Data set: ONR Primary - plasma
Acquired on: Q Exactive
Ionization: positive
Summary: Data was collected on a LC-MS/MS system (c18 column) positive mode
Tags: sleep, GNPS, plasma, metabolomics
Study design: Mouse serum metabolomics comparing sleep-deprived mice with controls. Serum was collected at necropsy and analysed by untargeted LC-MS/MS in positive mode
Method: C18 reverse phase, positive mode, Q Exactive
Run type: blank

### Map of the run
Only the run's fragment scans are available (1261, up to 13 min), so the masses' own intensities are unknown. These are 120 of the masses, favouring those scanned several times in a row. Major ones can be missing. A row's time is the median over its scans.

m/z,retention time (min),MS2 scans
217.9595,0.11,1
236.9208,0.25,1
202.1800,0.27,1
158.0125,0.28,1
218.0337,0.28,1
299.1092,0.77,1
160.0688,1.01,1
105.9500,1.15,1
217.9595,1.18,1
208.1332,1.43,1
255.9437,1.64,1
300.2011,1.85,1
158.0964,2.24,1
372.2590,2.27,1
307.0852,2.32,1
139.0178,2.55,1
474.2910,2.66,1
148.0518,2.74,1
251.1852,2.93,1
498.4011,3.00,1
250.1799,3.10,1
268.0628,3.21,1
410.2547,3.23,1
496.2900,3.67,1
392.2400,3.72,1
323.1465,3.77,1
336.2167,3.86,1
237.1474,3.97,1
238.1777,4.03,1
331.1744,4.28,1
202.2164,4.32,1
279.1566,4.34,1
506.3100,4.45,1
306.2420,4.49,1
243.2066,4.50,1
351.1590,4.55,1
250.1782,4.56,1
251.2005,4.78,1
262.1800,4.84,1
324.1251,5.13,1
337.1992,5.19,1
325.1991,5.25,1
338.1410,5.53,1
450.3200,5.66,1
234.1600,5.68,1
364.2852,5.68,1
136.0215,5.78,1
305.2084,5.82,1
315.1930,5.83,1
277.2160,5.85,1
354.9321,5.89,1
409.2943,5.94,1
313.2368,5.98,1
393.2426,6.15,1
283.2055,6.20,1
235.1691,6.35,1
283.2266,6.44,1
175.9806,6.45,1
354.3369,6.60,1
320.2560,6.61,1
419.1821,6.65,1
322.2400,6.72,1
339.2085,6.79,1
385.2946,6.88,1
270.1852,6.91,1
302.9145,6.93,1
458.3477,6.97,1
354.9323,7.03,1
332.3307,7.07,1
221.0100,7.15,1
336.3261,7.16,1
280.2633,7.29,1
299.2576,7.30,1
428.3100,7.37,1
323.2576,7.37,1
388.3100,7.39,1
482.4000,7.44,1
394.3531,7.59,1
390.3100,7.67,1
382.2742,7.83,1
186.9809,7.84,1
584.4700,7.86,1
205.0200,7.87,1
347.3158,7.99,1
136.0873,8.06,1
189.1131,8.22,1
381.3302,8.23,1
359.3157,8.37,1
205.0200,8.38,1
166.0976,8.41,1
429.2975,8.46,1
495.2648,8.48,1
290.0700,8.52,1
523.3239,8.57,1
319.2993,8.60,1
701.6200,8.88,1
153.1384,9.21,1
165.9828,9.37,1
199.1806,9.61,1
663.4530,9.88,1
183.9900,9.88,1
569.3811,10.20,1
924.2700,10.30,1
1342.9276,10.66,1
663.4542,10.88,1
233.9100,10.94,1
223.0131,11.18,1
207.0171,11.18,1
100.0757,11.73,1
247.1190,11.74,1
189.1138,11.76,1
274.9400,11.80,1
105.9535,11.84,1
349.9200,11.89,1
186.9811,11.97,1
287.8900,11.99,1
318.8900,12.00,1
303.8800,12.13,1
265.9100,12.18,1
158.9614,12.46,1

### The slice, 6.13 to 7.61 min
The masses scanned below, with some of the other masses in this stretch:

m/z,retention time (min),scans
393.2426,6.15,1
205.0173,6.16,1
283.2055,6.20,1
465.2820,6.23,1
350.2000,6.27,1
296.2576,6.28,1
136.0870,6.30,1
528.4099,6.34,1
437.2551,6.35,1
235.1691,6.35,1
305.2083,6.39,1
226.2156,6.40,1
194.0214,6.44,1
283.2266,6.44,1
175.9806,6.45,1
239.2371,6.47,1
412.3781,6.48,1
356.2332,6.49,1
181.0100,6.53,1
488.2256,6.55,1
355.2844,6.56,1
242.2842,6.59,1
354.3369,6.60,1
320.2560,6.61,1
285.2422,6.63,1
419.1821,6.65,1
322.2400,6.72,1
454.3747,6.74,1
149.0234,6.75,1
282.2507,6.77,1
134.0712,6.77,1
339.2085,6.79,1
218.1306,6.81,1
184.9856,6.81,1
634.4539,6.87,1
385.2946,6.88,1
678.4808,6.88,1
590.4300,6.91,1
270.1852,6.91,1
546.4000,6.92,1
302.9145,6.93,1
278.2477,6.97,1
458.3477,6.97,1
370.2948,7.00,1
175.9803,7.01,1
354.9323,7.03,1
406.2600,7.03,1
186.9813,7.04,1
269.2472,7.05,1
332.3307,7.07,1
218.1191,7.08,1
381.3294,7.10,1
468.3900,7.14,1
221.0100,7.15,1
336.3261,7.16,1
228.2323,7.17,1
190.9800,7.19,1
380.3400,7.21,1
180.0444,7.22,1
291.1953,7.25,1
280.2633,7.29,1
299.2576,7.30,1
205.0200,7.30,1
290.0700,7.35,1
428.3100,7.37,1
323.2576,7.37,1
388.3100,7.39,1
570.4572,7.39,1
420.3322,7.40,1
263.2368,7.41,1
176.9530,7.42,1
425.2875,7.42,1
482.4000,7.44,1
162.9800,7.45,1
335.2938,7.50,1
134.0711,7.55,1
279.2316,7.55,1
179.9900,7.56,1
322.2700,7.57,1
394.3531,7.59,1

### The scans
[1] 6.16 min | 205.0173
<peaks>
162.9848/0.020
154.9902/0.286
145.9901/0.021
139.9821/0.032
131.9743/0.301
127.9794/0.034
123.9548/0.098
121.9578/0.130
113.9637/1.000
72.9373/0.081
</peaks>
Reads as inorganic or metal-containing ion.

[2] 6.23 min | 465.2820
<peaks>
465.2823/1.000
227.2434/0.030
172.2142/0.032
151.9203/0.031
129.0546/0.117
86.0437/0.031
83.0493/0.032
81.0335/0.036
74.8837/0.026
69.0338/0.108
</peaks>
Ion formula probably C24H42NaO7+. This ion alone may not settle the call.
Peak formulas, by exact mass:
  m/z 465.2823 precursor
  m/z 129.0546 C6H9O3+
  m/z 83.0493 C5H7O+
  m/z 81.0335 C5H5O+
  m/z 69.0338 C4H5O+

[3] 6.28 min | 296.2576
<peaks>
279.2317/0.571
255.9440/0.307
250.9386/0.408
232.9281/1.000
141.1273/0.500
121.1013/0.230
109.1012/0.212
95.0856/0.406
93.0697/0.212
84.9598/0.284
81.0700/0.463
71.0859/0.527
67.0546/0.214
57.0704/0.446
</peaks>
Composition C18H34NO2+; not identified further. A better scan would help confirm this.
Peak formulas, by exact mass:
  m/z 279.2317 C18H31O2+
  m/z 141.1273 C9H17O+
  m/z 121.1013 C9H13+
  m/z 109.1012 C8H13+
  m/z 95.0856 C7H11+
  m/z 93.0697 C7H9+
  m/z 81.0700 C6H9+
  m/z 71.0859 C5H11+
  m/z 67.0546 C5H7+
  m/z 57.0704 C4H9+

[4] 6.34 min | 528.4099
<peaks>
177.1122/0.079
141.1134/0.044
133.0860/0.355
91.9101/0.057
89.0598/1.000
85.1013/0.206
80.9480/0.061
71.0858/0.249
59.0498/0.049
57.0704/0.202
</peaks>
[M+NH4]+ of C26H54O9; a weak lead is CCCCCCCCCCOCCOCCOCCOCCOCCOCCOCCOCCO or something close to it.
Peak formulas, by exact mass:
  m/z 177.1122 C8H17O4+
  m/z 133.0860 C6H13O3+
  m/z 89.0598 C4H9O2+
  m/z 85.1013 C6H13+
  m/z 71.0858 C5H11+
  m/z 59.0498 C3H7O+
  m/z 57.0704 C4H9+

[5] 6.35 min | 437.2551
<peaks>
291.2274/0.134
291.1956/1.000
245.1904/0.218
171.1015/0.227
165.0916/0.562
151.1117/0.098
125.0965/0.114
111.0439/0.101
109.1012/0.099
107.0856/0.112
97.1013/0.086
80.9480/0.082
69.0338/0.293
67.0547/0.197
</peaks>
Ion formula probably C24H37O7+.
Peak formulas, by exact mass:
  m/z 291.1956 C18H27O3+
  m/z 245.1904 C17H25O+
  m/z 171.1015 C9H15O3+
  m/z 165.0916 C10H13O2+
  m/z 151.1117 C10H15O+
  m/z 125.0965 C8H13O+
  m/z 111.0439 C6H7O2+
  m/z 109.1012 C8H13+
  m/z 107.0856 C8H11+
  m/z 97.1013 C7H13+
  m/z 69.0338 C4H5O+
  m/z 67.0547 C5H7+

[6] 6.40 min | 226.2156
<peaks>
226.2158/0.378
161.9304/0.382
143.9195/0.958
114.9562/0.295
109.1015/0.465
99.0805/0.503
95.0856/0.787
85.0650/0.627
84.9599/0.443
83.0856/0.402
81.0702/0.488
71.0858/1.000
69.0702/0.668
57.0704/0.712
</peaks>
Ion formula probably C14H28NO+. A better scan would help confirm this.
Peak formulas, by exact mass:
  m/z 226.2158 precursor
  m/z 109.1015 C8H13+
  m/z 99.0805 C6H11O+
  m/z 95.0856 C7H11+
  m/z 85.0650 C5H9O+
  m/z 83.0856 C6H11+
  m/z 81.0702 C6H9+
  m/z 71.0858 C5H11+
  m/z 69.0702 C5H9+
  m/z 57.0704 C4H9+

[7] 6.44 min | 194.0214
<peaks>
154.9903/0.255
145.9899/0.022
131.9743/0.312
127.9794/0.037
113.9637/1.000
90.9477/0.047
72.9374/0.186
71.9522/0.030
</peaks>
Reads as inorganic or metal-containing ion.

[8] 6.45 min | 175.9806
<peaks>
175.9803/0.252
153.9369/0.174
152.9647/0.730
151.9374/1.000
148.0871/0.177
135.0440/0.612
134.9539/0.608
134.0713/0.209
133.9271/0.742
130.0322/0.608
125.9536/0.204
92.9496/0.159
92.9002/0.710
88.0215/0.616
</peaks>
Reads as inorganic or metal-containing ion.

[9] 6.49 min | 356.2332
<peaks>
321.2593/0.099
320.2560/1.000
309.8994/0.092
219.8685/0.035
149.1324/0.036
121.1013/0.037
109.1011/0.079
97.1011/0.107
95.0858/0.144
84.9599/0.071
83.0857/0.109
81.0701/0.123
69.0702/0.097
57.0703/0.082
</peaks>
Neutral losses: HCl to 320.2560. Fragments with one fitting formula: 109.1011 C8H13+, 97.1011 C7H13+, 95.0858 C7H11+, 83.0857 C6H11+, 81.0701 C6H9+, 69.0702 C5H9+, 57.0703 C4H9+. Formula: undetermined. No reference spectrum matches.

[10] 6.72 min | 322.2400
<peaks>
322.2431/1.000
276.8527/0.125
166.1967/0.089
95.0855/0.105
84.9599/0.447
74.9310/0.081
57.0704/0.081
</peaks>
Fragments with one fitting formula: 95.0855 C7H11+, 57.0704 C4H9+. Formula: undetermined. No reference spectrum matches.

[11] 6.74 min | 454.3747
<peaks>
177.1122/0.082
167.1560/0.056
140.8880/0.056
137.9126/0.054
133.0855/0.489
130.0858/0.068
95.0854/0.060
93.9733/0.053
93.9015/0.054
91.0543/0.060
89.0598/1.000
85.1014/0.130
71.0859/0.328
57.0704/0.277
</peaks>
[M+NH4]+ of C23H48O7; a weak lead is CCCCCCCCCCCOCCOCCOCCOCCOCCOCCO or something close to it.
Peak formulas, by exact mass:
  m/z 177.1122 C8H17O4+
  m/z 133.0855 C6H13O3+
  m/z 95.0854 C7H11+
  m/z 91.0543 C7H7+
  m/z 89.0598 C4H9O2+
  m/z 85.1014 C6H13+
  m/z 71.0859 C5H11+
  m/z 57.0704 C4H9+

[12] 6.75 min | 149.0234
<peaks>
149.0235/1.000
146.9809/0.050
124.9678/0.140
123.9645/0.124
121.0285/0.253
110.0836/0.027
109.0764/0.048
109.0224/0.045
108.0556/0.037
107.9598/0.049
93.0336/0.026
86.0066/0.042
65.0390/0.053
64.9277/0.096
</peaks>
Composition C8H5O3+; not identified further.

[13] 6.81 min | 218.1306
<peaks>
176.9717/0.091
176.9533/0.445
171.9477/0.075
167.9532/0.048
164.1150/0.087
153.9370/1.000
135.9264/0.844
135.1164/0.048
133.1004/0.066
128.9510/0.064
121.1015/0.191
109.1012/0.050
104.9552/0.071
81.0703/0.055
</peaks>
Fragments with one fitting formula: 121.1015 C9H13+, 81.0703 C6H9+. Formula: undetermined. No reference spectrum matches.

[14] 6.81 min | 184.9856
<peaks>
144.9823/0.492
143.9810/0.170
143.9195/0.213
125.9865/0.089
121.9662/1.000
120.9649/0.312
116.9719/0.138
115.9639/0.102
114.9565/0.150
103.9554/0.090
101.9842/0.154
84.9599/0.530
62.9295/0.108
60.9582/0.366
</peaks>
Reads as inorganic or metal-containing ion.

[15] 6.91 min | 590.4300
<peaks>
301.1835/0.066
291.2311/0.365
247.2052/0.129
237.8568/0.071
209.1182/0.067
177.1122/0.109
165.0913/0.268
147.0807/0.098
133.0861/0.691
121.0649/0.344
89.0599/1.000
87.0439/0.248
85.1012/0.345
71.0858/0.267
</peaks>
Fragments with one fitting formula: 165.0913 C10H13O2+, 133.0861 C6H13O3+, 121.0649 C8H9O+, 89.0599 C4H9O2+, 87.0439 C4H7O2+, 85.1012 C6H13+, 71.0858 C5H11+. Often a marker: 133.0861 (polyethylene glycol unit), 89.0599 (polyethylene glycol unit); isomers are possible. Formula: undetermined. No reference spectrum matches.

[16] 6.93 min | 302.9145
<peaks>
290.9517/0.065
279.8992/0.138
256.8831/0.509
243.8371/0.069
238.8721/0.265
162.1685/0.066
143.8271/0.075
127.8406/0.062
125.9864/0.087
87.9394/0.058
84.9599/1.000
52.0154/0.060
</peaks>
Reads as inorganic or metal-containing ion.

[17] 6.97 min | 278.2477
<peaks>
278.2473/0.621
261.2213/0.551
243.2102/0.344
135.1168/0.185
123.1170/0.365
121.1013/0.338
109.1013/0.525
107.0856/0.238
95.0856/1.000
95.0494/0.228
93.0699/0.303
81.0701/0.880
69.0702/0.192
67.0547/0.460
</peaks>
Probably FA 18:3 amide, C18H31NO, as [M+H]+.
Peak formulas, by exact mass:
  m/z 278.2473 precursor
  m/z 261.2213 C18H29O+
  m/z 243.2102 C18H27+
  m/z 135.1168 C10H15+
  m/z 123.1170 C9H15+
  m/z 121.1013 C9H13+
  m/z 109.1013 C8H13+
  m/z 107.0856 C8H11+
  m/z 95.0856 C7H11+
  m/z 95.0494 C6H7O+
  m/z 93.0699 C7H9+
  m/z 81.0701 C6H9+
  m/z 69.0702 C5H9+
  m/z 67.0547 C5H7+

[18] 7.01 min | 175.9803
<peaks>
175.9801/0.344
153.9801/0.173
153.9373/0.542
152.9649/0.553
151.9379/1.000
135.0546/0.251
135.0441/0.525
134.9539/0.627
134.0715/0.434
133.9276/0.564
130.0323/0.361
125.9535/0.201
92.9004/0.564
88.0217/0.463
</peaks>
Reads as inorganic or metal-containing ion.

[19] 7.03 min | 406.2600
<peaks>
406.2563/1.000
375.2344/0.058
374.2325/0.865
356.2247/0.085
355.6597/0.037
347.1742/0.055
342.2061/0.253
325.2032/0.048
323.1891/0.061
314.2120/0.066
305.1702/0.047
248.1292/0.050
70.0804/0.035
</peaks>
Tentative formulas, best first: C23H36NO5+, score 0.35. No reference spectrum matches.

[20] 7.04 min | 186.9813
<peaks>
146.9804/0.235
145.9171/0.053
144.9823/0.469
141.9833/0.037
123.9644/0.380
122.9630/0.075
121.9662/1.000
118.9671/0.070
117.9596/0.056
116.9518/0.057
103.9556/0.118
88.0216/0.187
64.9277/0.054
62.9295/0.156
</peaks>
Reads as inorganic or metal-containing ion.

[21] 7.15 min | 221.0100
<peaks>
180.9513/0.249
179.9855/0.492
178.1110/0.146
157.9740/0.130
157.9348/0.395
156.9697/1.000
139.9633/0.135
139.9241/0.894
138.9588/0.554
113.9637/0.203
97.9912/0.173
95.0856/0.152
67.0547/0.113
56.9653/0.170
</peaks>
Reads as inorganic or metal-containing ion.

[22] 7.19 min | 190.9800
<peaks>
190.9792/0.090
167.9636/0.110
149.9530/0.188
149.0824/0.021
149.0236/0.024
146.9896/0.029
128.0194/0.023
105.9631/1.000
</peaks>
Reads as inorganic or metal-containing ion.

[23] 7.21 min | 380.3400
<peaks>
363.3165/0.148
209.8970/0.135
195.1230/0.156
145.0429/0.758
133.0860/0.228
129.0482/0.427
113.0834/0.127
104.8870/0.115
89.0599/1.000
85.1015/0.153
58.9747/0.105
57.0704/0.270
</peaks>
Fragments with one fitting formula: 133.0860 C6H13O3+, 89.0599 C4H9O2+, 85.1015 C6H13+, 57.0704 C4H9+. Often a marker: 133.0860 (polyethylene glycol unit), 89.0599 (polyethylene glycol unit); isomers are possible. Formula: undetermined. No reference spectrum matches.

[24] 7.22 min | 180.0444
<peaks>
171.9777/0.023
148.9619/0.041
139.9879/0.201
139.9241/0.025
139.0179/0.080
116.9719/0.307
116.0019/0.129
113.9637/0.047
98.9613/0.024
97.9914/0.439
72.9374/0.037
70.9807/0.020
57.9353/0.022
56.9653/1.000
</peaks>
Reads as calcium adduct ion (CaC6H10N3O+).

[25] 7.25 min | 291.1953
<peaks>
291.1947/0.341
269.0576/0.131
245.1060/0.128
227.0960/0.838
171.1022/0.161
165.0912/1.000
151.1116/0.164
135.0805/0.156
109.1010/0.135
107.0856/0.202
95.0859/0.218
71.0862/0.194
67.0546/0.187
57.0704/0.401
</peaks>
Composition C18H27O3+; not identified further. A better scan would help confirm this.
Peak formulas, by exact mass:
  m/z 291.1947 precursor
  m/z 171.1022 C9H15O3+
  m/z 165.0912 C10H13O2+
  m/z 151.1116 C10H15O+
  m/z 135.0805 C9H11O+
  m/z 109.1010 C8H13+
  m/z 107.0856 C8H11+
  m/z 95.0859 C7H11+
  m/z 71.0862 C5H11+
  m/z 67.0546 C5H7+
  m/z 57.0704 C4H9+

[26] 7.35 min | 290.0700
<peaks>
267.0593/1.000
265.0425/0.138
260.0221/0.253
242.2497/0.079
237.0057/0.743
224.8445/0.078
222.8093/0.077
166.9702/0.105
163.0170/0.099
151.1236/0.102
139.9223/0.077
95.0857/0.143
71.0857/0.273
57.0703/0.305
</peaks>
Fragments with one fitting formula: 95.0857 C7H11+, 71.0857 C5H11+, 57.0703 C4H9+. Formula: undetermined. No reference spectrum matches.

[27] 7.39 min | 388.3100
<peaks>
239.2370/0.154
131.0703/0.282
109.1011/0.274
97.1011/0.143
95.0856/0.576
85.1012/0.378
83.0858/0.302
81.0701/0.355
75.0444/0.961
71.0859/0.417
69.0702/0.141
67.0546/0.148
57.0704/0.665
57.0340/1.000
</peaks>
Fragments with one fitting formula: 131.0703 C6H11O3+, 109.1011 C8H13+, 97.1011 C7H13+, 95.0856 C7H11+, 85.1012 C6H13+, 83.0858 C6H11+, 81.0701 C6H9+, 75.0444 C3H7O2+, 71.0859 C5H11+, 69.0702 C5H9+, 67.0546 C5H7+, 57.0704 C4H9+, 57.0340 C3H5O+. Formula: undetermined. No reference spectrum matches.

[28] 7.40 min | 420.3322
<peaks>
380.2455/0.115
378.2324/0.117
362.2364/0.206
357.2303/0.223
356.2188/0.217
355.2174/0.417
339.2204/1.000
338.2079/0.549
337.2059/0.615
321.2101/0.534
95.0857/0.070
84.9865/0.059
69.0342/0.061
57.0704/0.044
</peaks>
Ion formula probably C22H46NO6+. This ion alone may not settle the call. Much of the strong signal is not assigned to this ion.

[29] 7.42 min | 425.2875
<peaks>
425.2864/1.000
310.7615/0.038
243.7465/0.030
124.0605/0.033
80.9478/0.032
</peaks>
Composition C22H42NaO6+; not identified further. This ion alone may not settle the call.

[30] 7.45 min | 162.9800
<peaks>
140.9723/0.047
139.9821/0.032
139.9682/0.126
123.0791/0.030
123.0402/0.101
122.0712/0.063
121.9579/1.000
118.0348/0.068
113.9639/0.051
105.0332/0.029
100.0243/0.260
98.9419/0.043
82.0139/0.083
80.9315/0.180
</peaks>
Reads as inorganic or metal-containing ion. A better scan would help confirm this.

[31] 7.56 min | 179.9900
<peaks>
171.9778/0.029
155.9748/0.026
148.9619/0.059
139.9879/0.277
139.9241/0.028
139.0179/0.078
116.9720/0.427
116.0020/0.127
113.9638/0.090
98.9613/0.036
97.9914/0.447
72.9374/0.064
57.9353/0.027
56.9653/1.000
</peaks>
Reads as inorganic or metal-containing ion.

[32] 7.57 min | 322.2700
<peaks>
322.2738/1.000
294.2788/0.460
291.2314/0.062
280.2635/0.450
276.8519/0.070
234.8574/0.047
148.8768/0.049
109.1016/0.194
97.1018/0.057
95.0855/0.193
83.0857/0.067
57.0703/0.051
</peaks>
Fragments with one fitting formula: 109.1016 C8H13+, 97.1018 C7H13+, 95.0855 C7H11+, 83.0857 C6H11+, 57.0703 C4H9+. Formula: undetermined. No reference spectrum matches.

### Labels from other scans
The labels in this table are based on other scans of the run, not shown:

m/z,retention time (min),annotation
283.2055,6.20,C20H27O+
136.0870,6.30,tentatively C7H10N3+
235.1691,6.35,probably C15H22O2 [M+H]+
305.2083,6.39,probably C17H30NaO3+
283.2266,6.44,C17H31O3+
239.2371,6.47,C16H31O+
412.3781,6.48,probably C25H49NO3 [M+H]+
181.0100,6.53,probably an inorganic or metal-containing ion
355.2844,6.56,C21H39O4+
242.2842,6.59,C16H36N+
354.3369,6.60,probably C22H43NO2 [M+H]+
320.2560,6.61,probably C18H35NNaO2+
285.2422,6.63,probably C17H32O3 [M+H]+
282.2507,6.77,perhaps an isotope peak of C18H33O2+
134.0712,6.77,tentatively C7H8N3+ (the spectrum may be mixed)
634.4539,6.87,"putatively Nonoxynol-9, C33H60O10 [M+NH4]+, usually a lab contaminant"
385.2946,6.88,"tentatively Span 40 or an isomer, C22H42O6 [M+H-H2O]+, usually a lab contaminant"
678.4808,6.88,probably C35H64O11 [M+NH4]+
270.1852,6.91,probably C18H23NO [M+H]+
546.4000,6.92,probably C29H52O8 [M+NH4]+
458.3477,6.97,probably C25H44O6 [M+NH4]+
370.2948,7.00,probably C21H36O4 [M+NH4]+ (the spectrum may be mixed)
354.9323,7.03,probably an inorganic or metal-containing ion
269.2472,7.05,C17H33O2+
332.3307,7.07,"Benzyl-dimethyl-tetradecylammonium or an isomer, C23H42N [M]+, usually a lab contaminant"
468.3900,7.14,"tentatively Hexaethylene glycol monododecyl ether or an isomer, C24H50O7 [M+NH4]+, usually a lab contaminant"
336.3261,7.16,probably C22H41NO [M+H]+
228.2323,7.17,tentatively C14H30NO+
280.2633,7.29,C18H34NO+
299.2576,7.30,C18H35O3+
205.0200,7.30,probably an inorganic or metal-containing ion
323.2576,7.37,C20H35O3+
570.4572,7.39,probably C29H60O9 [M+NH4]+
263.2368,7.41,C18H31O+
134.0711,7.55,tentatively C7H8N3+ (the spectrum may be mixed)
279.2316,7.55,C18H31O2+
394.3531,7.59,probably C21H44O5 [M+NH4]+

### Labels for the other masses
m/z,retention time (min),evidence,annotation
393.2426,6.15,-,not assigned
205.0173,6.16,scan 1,probably an inorganic or metal-containing ion
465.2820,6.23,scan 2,tentatively C24H42NaO7+
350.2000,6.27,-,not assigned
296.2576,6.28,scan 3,probably C18H34NO2+
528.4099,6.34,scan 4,"tentatively CCCCCCCCCCOCCOCCOCCOCCOCCOCCOCCOCCO or an isomer, C26H54O9 [M+NH4]+, usually a lab contaminant"
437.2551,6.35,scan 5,tentatively C24H37O7+
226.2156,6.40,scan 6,tentatively C14H28NO+
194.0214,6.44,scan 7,probably an inorganic or metal-containing ion
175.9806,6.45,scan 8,probably an inorganic or metal-containing ion
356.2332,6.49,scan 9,not assigned
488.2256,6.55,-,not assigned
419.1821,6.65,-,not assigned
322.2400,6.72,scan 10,not assigned
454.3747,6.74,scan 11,"tentatively CCCCCCCCCCCOCCOCCOCCOCCOCCOCCO or an isomer, C23H48O7 [M+NH4]+, usually a lab contaminant"
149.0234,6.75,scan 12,probably C8H5O3+
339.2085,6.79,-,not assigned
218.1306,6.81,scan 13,not assigned
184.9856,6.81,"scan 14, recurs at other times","probably an inorganic or metal-containing ion (perhaps background, or a peak's tail)"
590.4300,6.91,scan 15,not assigned
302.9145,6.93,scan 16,probably an inorganic or metal-containing ion
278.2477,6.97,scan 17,"likely FA 18:3 amide, C18H31NO [M+H]+"
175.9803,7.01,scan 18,probably an inorganic or metal-containing ion
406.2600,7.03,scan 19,not assigned
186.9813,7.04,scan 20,probably an inorganic or metal-containing ion
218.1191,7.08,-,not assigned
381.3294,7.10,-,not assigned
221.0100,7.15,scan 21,probably an inorganic or metal-containing ion
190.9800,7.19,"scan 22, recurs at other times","probably an inorganic or metal-containing ion (perhaps background, or a peak's tail)"
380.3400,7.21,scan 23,not assigned
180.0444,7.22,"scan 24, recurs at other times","probably a calcium adduct ion (perhaps background, or a peak's tail)"
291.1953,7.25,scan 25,probably C18H27O3+
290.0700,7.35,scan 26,not assigned
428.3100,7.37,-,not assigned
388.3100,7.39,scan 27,not assigned
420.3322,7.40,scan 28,tentatively C22H46NO6+ (the spectrum may be mixed)
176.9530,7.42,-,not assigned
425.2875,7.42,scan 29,probably C22H42NaO6+
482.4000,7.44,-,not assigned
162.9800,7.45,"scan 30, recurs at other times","probably an inorganic or metal-containing ion (perhaps background, or a peak's tail)"
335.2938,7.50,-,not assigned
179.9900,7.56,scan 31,probably an inorganic or metal-containing ion
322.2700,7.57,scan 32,not assigned